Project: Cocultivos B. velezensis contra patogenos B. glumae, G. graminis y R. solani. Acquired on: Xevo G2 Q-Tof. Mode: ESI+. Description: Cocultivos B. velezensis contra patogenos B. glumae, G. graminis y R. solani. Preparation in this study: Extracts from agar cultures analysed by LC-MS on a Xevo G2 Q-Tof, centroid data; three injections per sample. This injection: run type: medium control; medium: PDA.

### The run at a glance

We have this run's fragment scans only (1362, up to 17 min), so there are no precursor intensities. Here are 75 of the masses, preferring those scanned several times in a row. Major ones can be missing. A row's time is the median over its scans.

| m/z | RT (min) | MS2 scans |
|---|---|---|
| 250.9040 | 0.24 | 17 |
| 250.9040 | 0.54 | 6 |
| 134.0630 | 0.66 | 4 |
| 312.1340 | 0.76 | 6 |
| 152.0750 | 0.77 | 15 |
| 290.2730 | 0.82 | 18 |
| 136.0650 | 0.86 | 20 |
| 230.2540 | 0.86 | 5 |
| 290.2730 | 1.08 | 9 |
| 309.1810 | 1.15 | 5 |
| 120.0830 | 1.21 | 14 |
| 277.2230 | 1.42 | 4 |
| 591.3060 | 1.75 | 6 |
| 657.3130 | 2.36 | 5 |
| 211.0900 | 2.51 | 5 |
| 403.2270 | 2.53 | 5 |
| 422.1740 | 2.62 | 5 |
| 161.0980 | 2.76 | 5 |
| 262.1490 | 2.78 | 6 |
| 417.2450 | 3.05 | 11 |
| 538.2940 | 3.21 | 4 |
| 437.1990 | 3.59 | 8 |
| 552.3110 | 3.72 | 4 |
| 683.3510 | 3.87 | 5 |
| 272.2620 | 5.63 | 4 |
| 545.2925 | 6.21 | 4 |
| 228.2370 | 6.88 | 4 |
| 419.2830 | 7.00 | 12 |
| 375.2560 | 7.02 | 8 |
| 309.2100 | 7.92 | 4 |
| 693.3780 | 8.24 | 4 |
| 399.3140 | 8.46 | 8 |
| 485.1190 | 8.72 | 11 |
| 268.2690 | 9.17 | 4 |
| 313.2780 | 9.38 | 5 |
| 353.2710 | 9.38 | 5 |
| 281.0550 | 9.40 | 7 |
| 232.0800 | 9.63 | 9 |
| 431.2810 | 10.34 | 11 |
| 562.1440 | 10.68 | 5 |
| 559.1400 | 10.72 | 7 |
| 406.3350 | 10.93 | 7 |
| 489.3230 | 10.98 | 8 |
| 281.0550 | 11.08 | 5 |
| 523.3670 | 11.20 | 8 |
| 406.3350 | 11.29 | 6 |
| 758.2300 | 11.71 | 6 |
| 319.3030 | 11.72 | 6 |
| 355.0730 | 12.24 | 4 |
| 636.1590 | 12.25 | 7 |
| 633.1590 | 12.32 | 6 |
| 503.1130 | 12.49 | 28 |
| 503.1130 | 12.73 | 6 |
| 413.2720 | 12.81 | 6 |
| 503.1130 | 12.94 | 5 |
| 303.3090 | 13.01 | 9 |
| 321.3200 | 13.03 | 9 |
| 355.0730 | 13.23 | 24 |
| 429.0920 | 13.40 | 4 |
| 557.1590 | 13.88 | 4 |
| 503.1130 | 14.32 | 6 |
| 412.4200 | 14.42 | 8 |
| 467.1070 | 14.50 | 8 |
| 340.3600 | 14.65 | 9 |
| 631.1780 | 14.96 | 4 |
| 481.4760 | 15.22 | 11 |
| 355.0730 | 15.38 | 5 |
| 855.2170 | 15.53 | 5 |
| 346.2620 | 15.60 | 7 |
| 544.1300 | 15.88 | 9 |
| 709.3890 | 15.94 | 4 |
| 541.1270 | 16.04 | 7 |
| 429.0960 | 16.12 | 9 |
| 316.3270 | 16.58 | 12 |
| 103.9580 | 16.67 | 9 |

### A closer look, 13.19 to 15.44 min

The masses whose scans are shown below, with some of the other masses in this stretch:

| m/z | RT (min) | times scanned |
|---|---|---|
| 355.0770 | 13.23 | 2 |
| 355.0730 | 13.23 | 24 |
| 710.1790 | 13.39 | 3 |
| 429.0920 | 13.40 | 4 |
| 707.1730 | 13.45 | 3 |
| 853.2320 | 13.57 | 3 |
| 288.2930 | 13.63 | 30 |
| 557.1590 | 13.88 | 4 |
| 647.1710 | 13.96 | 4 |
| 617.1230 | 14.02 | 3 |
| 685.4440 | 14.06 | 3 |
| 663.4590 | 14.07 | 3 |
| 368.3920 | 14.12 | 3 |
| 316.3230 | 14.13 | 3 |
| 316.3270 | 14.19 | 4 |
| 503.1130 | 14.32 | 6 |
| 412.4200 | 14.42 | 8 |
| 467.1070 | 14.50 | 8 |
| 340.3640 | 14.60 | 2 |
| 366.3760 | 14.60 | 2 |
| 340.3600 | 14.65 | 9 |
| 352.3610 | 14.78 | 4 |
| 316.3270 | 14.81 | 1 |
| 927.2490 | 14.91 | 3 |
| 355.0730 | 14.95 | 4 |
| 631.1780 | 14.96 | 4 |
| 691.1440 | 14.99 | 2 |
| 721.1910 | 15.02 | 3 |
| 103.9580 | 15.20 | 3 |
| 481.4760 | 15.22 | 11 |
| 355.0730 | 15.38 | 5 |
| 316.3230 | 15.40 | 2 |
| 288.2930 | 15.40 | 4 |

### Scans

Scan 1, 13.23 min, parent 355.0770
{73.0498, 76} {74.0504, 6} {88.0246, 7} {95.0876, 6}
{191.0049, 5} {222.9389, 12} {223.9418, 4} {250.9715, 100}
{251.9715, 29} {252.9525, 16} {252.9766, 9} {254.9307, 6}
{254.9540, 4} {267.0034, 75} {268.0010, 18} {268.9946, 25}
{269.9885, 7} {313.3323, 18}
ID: Likely inorganic or metal-containing ion.

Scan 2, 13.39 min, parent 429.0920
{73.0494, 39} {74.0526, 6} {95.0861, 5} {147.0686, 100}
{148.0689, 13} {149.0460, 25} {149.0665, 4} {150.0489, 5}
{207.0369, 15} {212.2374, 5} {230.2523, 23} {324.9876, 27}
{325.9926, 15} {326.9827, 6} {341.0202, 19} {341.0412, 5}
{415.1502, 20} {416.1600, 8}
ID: Likely siloxane background ion.

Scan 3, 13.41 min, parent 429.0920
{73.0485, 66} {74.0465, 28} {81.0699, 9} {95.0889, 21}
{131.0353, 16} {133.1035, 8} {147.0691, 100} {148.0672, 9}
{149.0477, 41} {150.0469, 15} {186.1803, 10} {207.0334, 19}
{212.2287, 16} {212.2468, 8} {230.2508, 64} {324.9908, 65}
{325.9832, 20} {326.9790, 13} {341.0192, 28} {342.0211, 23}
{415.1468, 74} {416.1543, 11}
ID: Likely siloxane background ion.

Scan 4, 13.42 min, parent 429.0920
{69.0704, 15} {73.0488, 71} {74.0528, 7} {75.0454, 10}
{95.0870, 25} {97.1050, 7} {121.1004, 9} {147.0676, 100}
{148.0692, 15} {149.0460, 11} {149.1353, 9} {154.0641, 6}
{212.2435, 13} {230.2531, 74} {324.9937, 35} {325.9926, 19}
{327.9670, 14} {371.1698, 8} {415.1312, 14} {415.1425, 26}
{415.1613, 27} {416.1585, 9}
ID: Likely siloxane background ion.

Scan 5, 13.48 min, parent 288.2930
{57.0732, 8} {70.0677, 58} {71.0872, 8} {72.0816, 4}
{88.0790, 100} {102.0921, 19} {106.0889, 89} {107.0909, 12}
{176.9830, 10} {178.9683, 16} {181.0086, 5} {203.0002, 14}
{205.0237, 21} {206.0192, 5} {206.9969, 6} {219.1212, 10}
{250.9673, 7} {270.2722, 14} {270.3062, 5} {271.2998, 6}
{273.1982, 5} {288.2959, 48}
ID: Tentative composition C17H38NO2+. Much of the strong signal is not assigned to this ion.

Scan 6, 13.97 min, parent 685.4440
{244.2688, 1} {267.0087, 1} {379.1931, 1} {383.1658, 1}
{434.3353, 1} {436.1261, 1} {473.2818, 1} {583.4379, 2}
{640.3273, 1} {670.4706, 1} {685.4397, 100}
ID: Tentative composition C42H63NaO4P+. This ion alone may not settle the call.

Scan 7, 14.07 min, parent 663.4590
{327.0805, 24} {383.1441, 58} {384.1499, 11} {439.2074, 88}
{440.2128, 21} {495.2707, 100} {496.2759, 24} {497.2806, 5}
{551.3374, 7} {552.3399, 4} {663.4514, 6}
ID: Likely Tris(2,4-di-tert-butylphenyl)phosphate, CC(C)(C)c1ccc(OP(=O)(Oc2ccc(C(C)(C)C)cc2C(C)(C)C)Oc2ccc(C(C)(C)C)cc2C(C)(C)C)c(C(C)(C)C)c1 (C42H63O4P, [M+H]+). Likely class: Organic phosphoric acids and derivatives.
Fragment ions: 327.0805 C18H16O4P+; 383.1441 C22H24O4P+; 439.2074 C26H32O4P+; 495.2707 C30H40O4P+ (loss of C12H24); 663.4514 C42H64O4P+ precursor
Chance of each structure for C42H63O4P [M+H]+: 0.80 Tris(2,4-di-tert-butylphenyl)phosphate, CC(C)(C)c1ccc(OP(=O)(Oc2ccc(C(C)(C)C)cc2C(C)(C)C)Oc2ccc(C(C)(C)C)cc2C(C)(C)C)c(C(C)(C)C)c1; 0.20 other

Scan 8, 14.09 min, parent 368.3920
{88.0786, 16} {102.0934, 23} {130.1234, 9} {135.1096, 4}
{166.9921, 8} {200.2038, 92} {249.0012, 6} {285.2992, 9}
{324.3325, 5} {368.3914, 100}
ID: Tentative composition C24H50NO+. Much of the strong signal is not assigned to this ion.

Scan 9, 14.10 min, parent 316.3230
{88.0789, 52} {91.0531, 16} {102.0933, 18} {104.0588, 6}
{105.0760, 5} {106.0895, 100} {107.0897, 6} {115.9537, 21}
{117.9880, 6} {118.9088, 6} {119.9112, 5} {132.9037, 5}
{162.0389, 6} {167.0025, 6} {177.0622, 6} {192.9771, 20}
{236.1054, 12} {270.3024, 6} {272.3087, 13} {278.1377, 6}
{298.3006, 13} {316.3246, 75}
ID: Tentative composition C19H42NO2+. Much of the strong signal is not assigned to this ion.

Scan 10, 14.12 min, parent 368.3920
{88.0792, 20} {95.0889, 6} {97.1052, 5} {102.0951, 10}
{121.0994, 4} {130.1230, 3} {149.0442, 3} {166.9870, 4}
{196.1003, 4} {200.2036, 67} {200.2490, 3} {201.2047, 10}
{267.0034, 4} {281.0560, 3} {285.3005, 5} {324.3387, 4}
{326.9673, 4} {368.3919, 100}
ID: Tentative composition C24H50NO+.

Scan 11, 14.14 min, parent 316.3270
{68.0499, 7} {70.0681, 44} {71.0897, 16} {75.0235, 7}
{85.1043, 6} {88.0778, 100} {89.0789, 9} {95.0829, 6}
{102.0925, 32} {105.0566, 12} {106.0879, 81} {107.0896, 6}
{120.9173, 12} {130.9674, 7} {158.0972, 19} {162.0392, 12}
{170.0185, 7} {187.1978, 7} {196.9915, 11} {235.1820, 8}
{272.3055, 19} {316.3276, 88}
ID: Low-mass fragments fit 102.0925 C5H12NO+, 68.0499 C4H6N+.

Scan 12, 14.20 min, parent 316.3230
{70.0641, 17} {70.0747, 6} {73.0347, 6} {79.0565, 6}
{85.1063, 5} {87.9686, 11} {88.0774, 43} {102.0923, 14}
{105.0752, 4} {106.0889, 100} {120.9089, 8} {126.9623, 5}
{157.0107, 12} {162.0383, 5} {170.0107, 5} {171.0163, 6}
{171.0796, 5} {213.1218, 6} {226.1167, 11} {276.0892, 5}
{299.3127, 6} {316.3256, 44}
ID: Tentative composition C19H42NO2+. Much of the strong signal is not assigned to this ion.

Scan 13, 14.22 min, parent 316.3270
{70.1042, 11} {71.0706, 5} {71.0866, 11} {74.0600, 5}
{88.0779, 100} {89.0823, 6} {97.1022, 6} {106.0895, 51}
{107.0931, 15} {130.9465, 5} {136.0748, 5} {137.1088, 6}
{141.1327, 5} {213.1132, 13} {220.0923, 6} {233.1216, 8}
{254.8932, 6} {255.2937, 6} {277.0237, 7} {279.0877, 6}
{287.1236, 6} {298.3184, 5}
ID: Low-mass fragments fit 97.1022 C7H13+, 71.0866 C5H11+.

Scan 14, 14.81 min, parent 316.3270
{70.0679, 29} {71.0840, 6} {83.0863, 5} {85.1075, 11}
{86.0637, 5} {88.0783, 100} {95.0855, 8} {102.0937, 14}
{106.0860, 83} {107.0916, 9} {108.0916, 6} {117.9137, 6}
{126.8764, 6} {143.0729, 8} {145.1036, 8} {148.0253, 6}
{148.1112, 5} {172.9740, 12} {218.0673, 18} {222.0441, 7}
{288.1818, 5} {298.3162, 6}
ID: Low-mass fragments fit 95.0855 C7H11+, 83.0863 C6H11+.

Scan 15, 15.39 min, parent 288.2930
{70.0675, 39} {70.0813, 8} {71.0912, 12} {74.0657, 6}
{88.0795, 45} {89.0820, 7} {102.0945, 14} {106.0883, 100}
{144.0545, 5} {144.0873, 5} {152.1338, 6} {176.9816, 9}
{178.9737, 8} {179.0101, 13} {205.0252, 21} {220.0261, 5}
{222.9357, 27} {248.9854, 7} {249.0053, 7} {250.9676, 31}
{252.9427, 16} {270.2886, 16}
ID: Tentative composition C17H38NO2+. Much of the strong signal is not assigned to this ion.

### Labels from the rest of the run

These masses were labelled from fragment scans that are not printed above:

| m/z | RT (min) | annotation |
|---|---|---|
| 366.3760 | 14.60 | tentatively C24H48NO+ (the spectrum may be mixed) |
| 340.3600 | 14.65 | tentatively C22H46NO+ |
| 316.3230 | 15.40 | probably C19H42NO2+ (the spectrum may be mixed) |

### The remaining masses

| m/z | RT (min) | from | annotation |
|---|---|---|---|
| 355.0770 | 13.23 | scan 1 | probably an inorganic or metal-containing ion |
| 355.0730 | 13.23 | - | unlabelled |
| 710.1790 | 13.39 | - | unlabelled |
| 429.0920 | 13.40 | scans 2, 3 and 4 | probably a siloxane background ion |
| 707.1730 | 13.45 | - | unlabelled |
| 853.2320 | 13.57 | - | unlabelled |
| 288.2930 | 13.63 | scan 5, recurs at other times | tentatively C17H38NO2+ (the spectrum may be mixed) (perhaps background, or a peak's tail) |
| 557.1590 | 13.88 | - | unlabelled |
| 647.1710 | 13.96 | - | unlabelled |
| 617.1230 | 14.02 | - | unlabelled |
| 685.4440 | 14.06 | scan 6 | tentatively C42H63NaO4P+ |
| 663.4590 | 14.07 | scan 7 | likely Tris(2,4-di-tert-butylphenyl)phosphate, C42H63O4P [M+H]+, usually a lab contaminant |
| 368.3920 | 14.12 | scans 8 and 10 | tentatively C24H50NO+ (the spectrum may be mixed) |
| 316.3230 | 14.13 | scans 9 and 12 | tentatively C19H42NO2+ (the spectrum may be mixed) |
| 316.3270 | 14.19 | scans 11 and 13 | unlabelled |
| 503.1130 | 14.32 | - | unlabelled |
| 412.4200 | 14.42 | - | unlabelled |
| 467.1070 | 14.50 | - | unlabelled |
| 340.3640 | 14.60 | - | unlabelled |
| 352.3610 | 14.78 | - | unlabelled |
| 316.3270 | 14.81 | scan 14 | unlabelled |
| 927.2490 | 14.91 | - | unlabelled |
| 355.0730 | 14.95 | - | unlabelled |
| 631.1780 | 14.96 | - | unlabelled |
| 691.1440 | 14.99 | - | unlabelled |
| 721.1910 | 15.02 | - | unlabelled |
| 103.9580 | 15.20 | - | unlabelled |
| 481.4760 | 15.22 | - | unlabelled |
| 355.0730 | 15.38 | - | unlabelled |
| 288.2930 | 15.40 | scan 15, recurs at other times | tentatively C17H38NO2+ (the spectrum may be mixed) (perhaps background, or a peak's tail) |